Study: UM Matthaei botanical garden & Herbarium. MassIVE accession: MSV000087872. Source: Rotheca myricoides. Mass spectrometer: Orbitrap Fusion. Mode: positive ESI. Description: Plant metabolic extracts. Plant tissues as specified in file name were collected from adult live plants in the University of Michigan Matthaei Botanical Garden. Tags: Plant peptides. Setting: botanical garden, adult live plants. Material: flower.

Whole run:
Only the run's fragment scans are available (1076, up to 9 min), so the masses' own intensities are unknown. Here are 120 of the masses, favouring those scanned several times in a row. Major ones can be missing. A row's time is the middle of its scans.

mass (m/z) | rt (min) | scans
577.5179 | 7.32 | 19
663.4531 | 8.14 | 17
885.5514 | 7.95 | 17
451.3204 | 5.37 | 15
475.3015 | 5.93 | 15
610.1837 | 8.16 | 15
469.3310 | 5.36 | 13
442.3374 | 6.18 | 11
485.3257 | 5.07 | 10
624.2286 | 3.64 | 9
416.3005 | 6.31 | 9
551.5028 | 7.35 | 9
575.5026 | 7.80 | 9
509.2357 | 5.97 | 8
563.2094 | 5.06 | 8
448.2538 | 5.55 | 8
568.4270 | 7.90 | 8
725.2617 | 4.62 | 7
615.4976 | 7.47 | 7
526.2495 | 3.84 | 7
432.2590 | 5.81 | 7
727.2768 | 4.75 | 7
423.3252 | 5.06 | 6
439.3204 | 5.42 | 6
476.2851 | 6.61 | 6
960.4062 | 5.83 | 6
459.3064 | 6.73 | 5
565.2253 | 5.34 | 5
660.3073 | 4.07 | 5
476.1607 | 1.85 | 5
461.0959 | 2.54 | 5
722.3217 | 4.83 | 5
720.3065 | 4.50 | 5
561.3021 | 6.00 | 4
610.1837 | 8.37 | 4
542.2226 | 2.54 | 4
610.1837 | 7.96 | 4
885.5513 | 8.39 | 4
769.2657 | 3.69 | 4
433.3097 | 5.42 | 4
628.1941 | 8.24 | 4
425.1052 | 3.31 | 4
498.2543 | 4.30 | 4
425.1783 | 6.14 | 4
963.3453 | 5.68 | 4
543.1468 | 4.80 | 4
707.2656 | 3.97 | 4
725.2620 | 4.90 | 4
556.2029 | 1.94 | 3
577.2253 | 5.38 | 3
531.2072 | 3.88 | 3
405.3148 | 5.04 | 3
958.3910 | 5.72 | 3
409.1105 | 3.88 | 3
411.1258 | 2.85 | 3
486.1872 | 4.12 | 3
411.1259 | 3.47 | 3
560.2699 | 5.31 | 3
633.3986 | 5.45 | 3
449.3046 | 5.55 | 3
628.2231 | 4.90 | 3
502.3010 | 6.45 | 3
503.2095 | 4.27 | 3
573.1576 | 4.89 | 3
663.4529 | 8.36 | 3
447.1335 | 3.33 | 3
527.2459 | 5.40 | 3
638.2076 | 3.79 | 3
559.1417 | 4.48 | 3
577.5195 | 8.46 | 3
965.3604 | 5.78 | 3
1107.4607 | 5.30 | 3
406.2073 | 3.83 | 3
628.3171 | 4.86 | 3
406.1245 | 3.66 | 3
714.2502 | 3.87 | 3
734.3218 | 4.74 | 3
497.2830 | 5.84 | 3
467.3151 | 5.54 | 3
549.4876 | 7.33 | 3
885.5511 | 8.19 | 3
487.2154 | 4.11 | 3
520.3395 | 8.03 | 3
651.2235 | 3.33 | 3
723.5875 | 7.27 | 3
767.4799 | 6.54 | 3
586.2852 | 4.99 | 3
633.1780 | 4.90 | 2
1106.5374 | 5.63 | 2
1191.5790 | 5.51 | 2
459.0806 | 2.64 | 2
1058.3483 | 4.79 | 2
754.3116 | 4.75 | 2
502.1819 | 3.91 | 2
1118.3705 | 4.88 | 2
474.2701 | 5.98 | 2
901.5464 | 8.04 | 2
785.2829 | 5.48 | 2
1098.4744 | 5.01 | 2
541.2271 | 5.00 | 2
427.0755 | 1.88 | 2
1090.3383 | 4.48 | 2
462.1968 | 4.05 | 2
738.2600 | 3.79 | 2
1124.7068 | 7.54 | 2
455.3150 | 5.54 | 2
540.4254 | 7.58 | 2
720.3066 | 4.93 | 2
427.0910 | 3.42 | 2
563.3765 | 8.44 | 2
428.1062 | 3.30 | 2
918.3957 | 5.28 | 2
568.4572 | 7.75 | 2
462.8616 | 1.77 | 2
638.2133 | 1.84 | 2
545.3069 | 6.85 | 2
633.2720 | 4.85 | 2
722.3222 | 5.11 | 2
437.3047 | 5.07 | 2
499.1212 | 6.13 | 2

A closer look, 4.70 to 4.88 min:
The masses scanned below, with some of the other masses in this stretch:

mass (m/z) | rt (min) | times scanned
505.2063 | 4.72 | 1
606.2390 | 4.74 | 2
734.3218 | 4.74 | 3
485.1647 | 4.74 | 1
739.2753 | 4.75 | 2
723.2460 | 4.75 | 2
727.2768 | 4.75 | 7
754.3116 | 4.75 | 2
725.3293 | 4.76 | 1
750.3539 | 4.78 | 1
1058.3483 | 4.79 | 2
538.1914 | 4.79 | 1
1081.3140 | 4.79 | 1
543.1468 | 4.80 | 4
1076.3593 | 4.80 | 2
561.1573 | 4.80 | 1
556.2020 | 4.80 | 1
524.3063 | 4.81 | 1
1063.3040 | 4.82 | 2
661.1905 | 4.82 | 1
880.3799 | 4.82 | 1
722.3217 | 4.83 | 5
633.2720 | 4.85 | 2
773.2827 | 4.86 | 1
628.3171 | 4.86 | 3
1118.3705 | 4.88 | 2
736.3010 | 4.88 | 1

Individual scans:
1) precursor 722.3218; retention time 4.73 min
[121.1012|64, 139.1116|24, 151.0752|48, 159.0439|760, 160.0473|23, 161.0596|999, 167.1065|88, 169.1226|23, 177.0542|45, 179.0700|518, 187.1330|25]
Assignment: Ion C32H52NO17+, likely [M+NH4]+ of C32H48O17; structure open. Class: Prenol lipids.
Peaks: 179.0700 C10H11O3+; 177.0542 C10H9O3+; 167.1065 C10H15O2+; 161.0596 C10H9O2+; 159.0439 C10H7O2+; 151.0752 C9H11O2+; 121.1012 C9H13+

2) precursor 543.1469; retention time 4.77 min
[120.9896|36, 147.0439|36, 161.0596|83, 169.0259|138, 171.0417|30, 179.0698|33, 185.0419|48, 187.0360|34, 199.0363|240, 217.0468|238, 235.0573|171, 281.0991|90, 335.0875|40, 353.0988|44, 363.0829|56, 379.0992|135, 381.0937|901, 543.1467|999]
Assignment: [M+Na]+ of C25H28O12; a weak lead is C=C1C(OC(=O)C=Cc2ccc(O)cc2)CC2(O)C(C=O)=COC(OC3OC(CO)C(O)C(O)C3O)C12 or something close to it.
Structure candidates for C25H28O12 [M+Na]+, most likely first: C=C1C(OC(=O)C=Cc2ccc(O)cc2)CC2(O)C(C=O)=COC(OC3OC(CO)C(O)C(O)C3O)C12, p=0.32; O=C(C=Cc1ccc(O)cc1)OCC1=CCC2C(C(=O)O)=COC(OC3OC(CO)C(O)C(O)C3O)C12, p=0.06; not listed, p=0.62
Peaks: 543.1467 C25H28NaO12+ precursor; 381.0937 C19H18NaO7+; 379.0992 C16H20NaO9+; 363.0829 C19H16NaO6+; 353.0988 C18H18NaO6+; 281.0991 C12H18NaO6+; 235.0573 C10H12NaO5+; 217.0468 C10H10NaO4+; 199.0363 C10H8NaO3+; 185.0419 C6H10NaO5+; 169.0259 C9H6NaO2+; 161.0596 C10H9O2+

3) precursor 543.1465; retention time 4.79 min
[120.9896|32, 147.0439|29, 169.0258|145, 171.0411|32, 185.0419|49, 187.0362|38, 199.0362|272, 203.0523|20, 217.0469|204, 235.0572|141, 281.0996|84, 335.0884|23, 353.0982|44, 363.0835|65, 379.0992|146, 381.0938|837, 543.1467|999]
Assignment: [M+Na]+ of C25H28O12; a weak lead is C=C1C(OC(=O)C=Cc2ccc(O)cc2)CC2(O)C(C=O)=COC(OC3OC(CO)C(O)C(O)C3O)C12 or something close to it.
Structure candidates for C25H28O12 [M+Na]+, most likely first: C=C1C(OC(=O)C=Cc2ccc(O)cc2)CC2(O)C(C=O)=COC(OC3OC(CO)C(O)C(O)C3O)C12, p=0.32; O=C(C=Cc1ccc(O)cc1)OCC1=CCC2C(C(=O)O)=COC(OC3OC(CO)C(O)C(O)C3O)C12, p=0.06; not listed, p=0.62
Peaks: 543.1467 C25H28NaO12+ precursor; 381.0938 C19H18NaO7+; 379.0992 C16H20NaO9+; 363.0835 C19H16NaO6+; 353.0982 C18H18NaO6+; 281.0996 C12H18NaO6+; 235.0572 C10H12NaO5+; 217.0469 C10H10NaO4+; 199.0362 C10H8NaO3+; 187.0362 C9H8NaO3+; 185.0419 C6H10NaO5+; 169.0258 C9H6NaO2+

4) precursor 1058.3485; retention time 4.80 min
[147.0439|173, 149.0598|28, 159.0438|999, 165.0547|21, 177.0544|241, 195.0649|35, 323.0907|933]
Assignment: [2M+NH4]+ of C25H28O12; a weak lead is C=C1C(OC(=O)C=Cc2ccc(O)cc2)CC2(O)C(C=O)=COC(OC3OC(CO)C(O)C(O)C3O)C12 or something close to it. Another ion of the same compound would help confirm this.
Peaks: 323.0907 C19H15O5+; 177.0544 C10H9O3+; 159.0438 C10H7O2+; 147.0439 C9H7O2+

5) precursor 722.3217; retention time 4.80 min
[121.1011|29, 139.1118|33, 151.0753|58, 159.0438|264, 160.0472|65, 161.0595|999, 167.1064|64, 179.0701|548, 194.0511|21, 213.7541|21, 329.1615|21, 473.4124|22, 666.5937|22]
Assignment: Ion C32H52NO17+, likely [M+NH4]+ of C32H48O17; structure open.
Peaks: 179.0701 C10H11O3+; 167.1064 C10H15O2+; 161.0595 C10H9O2+; 159.0438 C10H7O2+; 151.0753 C9H11O2+

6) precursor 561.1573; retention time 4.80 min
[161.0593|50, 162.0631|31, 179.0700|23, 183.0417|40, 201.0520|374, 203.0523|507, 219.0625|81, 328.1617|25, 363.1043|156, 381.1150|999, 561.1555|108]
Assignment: Ion C25H30NaO13+, likely [M+Na]+ of C25H30O13; structure open. Class: Prenol lipids.
Peaks: 561.1555 C25H30NaO13+ precursor; 381.1150 C16H22NaO9+; 363.1043 C16H20NaO8+; 219.0625 C10H12NaO4+; 203.0523 C6H12NaO6+; 201.0520 C10H10NaO3+; 161.0593 C10H9O2+

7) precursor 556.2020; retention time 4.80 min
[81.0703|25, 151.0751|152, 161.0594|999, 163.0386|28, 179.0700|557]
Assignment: Appears at about the same time as scan 6, and the two masses fit one molecule, C25H30O13, as [M+Na]+ there and [M+NH4]+ here. That would make the ion C25H34NO13+.
Peaks: 179.0700 C10H11O3+; 161.0594 C10H9O2+; 151.0751 C9H11O2+

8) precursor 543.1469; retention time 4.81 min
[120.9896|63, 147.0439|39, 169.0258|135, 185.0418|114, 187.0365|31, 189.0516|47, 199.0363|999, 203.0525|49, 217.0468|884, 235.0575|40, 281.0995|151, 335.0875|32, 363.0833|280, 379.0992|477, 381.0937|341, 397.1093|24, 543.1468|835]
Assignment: [M+Na]+ of C25H28O12; a weak lead is C=C1C(OC(=O)C=Cc2ccc(O)cc2)CC2(O)C(C=O)=COC(OC3OC(CO)C(O)C(O)C3O)C12 or something close to it.
Structure candidates for C25H28O12 [M+Na]+, most likely first: C=C1C(OC(=O)C=Cc2ccc(O)cc2)CC2(O)C(C=O)=COC(OC3OC(CO)C(O)C(O)C3O)C12, p=0.32; O=C(C=Cc1ccc(O)cc1)OCC1=CCC2C(C(=O)O)=COC(OC3OC(CO)C(O)C(O)C3O)C12, p=0.06; not listed, p=0.62
Peaks: 543.1468 C25H28NaO12+ precursor; 381.0937 C19H18NaO7+; 379.0992 C16H20NaO9+; 363.0833 C19H16NaO6+; 281.0995 C12H18NaO6+; 235.0575 C10H12NaO5+; 217.0468 C10H10NaO4+; 203.0525 C6H12NaO6+; 199.0363 C10H8NaO3+; 189.0516 C9H10NaO3+; 185.0418 C6H10NaO5+; 169.0258 C9H6NaO2+; 120.9896 C4H2NaO3+

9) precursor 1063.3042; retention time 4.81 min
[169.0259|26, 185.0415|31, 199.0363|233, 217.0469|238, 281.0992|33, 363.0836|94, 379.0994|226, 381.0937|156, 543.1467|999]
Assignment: Appears at about the same time as scan 2, and together they fit one molecule, C25H28O12, as [M+Na]+ there and [2M+Na]+ here. So this ion is probably C50H56NaO24+.

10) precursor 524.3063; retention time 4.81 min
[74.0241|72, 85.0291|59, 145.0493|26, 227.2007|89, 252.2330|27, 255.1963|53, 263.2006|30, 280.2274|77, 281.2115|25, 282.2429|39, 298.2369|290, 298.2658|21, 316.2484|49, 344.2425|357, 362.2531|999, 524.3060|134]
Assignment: Ion C24H46NO11+, likely [M+H]+ of C24H45NO11; structure open. Class: Fatty Acyls.
Peaks: 524.3060 C24H46NO11+ precursor; 362.2531 C18H36NO6+; 344.2425 C18H34NO5+; 316.2484 C17H34NO4+; 298.2369 C17H32NO3+; 280.2274 C17H30NO2+; 255.1963 C15H27O3+; 227.2007 C14H27O2+; 85.0291 C4H5O2+; 74.0241 C2H4NO2+

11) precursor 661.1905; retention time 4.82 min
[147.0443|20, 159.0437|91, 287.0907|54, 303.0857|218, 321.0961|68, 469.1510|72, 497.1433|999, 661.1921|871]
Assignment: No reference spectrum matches. Tentative formulas, best first: C27H37N2O15S+ 0.64. Under C27H37N2O15S+: fragments: 469.1510 C22H29O9S+, 159.0437 C10H7O2+.

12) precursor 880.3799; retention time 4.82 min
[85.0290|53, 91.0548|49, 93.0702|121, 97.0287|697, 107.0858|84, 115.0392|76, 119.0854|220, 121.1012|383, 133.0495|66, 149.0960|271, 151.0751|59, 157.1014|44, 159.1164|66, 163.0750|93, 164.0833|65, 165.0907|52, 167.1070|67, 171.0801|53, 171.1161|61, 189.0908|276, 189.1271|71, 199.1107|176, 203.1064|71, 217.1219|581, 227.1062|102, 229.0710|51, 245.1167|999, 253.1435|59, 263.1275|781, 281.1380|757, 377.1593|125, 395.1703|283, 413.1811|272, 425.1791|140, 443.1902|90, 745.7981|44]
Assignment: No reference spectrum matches. Formula: undetermined. By mass alone: 167.1070 C10H15O2+, 159.1164 C12H15+, 149.0960 C10H13O+, 133.0495 C5H9O4+, 121.1012 C9H13+, 119.0854 C9H11+, 115.0392 C5H7O3+, 107.0858 C8H11+, 97.0287 C5H5O2+, 93.0702 C7H9+.

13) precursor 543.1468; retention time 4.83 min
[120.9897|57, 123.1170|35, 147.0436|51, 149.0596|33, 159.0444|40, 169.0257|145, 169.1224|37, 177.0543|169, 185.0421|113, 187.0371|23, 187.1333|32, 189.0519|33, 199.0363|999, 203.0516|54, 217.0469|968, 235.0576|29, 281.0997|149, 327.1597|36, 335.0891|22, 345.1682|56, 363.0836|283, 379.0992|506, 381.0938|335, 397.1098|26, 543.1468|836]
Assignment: [M+Na]+ of C25H28O12; a weak lead is C=C1C(OC(=O)C=Cc2ccc(O)cc2)CC2(O)C(C=O)=COC(OC3OC(CO)C(O)C(O)C3O)C12 or something close to it.
Structure candidates for C25H28O12 [M+Na]+, most likely first: C=C1C(OC(=O)C=Cc2ccc(O)cc2)CC2(O)C(C=O)=COC(OC3OC(CO)C(O)C(O)C3O)C12, p=0.32; O=C(C=Cc1ccc(O)cc1)OCC1=CCC2C(C(=O)O)=COC(OC3OC(CO)C(O)C(O)C3O)C12, p=0.06; not listed, p=0.62
Peaks: 543.1468 C25H28NaO12+ precursor; 381.0938 C19H18NaO7+; 379.0992 C16H20NaO9+; 363.0836 C19H16NaO6+; 281.0997 C12H18NaO6+; 217.0469 C10H10NaO4+; 199.0363 C10H8NaO3+; 185.0421 C6H10NaO5+; 177.0543 C10H9O3+; 169.0257 C9H6NaO2+; 159.0444 C10H7O2+; 147.0436 C9H7O2+; 120.9897 C4H2NaO3+

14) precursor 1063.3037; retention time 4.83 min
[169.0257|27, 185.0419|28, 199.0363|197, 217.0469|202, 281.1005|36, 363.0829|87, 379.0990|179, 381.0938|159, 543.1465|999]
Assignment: Elutes with scan 2, and together they fit one molecule, C25H28O12, as [M+Na]+ there and [2M+Na]+ here. The ion is then C50H56NaO24+.

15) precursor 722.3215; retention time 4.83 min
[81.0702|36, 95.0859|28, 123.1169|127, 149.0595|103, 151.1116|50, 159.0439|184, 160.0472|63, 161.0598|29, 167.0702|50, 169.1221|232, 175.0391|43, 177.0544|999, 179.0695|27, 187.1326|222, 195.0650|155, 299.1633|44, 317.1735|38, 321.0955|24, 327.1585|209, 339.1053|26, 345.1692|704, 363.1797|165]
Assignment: Ion C32H52NO17+, likely [M+NH4]+ of C32H48O17; structure open. Class: Prenol lipids.
Peaks: 363.1797 C20H27O6+; 345.1692 C20H25O5+; 327.1585 C20H23O4+; 299.1633 C19H23O3+; 195.0650 C10H11O4+; 187.1326 C10H19O3+; 177.0544 C10H9O3+; 175.0391 C10H7O3+; 169.1221 C10H17O2+; 167.0702 C9H11O3+; 159.0439 C10H7O2+; 151.1116 C10H15O+; 149.0595 C9H9O2+; 123.1169 C9H15+

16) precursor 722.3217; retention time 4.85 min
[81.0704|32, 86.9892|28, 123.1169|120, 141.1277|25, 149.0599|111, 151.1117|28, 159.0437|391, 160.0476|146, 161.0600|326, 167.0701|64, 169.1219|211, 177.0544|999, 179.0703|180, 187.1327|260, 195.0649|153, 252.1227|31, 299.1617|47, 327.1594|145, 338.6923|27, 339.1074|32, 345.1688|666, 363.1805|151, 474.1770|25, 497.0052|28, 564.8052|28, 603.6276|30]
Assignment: Ion C32H52NO17+, likely [M+NH4]+ of C32H48O17; structure open.
Peaks: 363.1805 C20H27O6+; 345.1688 C20H25O5+; 327.1594 C20H23O4+; 195.0649 C10H11O4+; 187.1327 C10H19O3+; 179.0703 C10H11O3+; 177.0544 C10H9O3+; 169.1219 C10H17O2+; 167.0701 C9H11O3+; 161.0600 C10H9O2+; 159.0437 C10H7O2+; 149.0599 C9H9O2+; 123.1169 C9H15+

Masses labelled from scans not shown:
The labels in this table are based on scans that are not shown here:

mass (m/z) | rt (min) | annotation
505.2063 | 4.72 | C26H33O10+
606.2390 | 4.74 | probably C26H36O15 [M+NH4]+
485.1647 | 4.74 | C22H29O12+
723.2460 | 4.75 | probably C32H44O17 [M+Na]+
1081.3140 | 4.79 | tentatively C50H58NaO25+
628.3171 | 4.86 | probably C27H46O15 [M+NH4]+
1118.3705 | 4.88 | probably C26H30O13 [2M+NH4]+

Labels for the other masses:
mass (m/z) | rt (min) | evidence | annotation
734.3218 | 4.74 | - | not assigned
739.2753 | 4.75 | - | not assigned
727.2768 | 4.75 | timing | probably [M+Na]+ of the molecule that gives 722.3217 (C32H48O17)
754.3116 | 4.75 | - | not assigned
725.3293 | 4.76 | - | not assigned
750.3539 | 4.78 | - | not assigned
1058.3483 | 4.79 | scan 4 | tentatively C=C1C(OC(=O)C=Cc2ccc(O)cc2)CC2(O)C(C=O)=COC(OC3OC(CO)C(O)C(O)C3O)C12 or an isomer, C25H28O12 [2M+NH4]+
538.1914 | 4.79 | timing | probably [M+NH4]+ of the molecule that gives 543.1468 (C25H28O12)
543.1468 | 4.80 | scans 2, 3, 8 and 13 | tentatively C=C1C(OC(=O)C=Cc2ccc(O)cc2)CC2(O)C(C=O)=COC(OC3OC(CO)C(O)C(O)C3O)C12 or an isomer, C25H28O12 [M+Na]+
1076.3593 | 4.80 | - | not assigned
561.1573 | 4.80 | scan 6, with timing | probably [M+Na]+ of the molecule that gives 556.2020 (C25H30O13)
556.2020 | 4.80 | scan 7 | probably C25H30O13 [M+NH4]+
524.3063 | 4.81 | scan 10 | probably C24H45NO11 [M+H]+
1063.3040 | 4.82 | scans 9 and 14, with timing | probably [2M+Na]+ of the molecule that gives 543.1468 (C25H28O12)
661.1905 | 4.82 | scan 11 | not assigned
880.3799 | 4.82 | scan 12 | not assigned
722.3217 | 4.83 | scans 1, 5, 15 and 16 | probably C32H48O17 [M+NH4]+
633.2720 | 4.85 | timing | probably [M+Na]+ of the molecule that gives 628.3171 (C27H46O15)
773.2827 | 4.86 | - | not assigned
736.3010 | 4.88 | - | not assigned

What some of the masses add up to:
- At 4.80 min, 3 masses probably come from one molecule, tentatively C=C1C(OC(=O)C=Cc2ccc(O)cc2)CC2(O)C(C=O)=COC(OC3OC(CO)C(O)C(O)C3O)C12 or an isomer (C25H28O12): 543.1468 [M+Na]+, 538.1914 [M+NH4]+ and 1063.3040 [2M+Na]+.
- At 4.80 min, 2 masses probably come from one molecule, C25H30O13: 556.2020 [M+NH4]+ and 561.1573 [M+Na]+.
- At 4.83 min, 2 masses probably come from one molecule, C32H48O17: 722.3217 [M+NH4]+ and 727.2768 [M+Na]+.
- At 4.86 min, 2 masses probably come from one molecule, C27H46O15: 628.3171 [M+NH4]+ and 633.2720 [M+Na]+.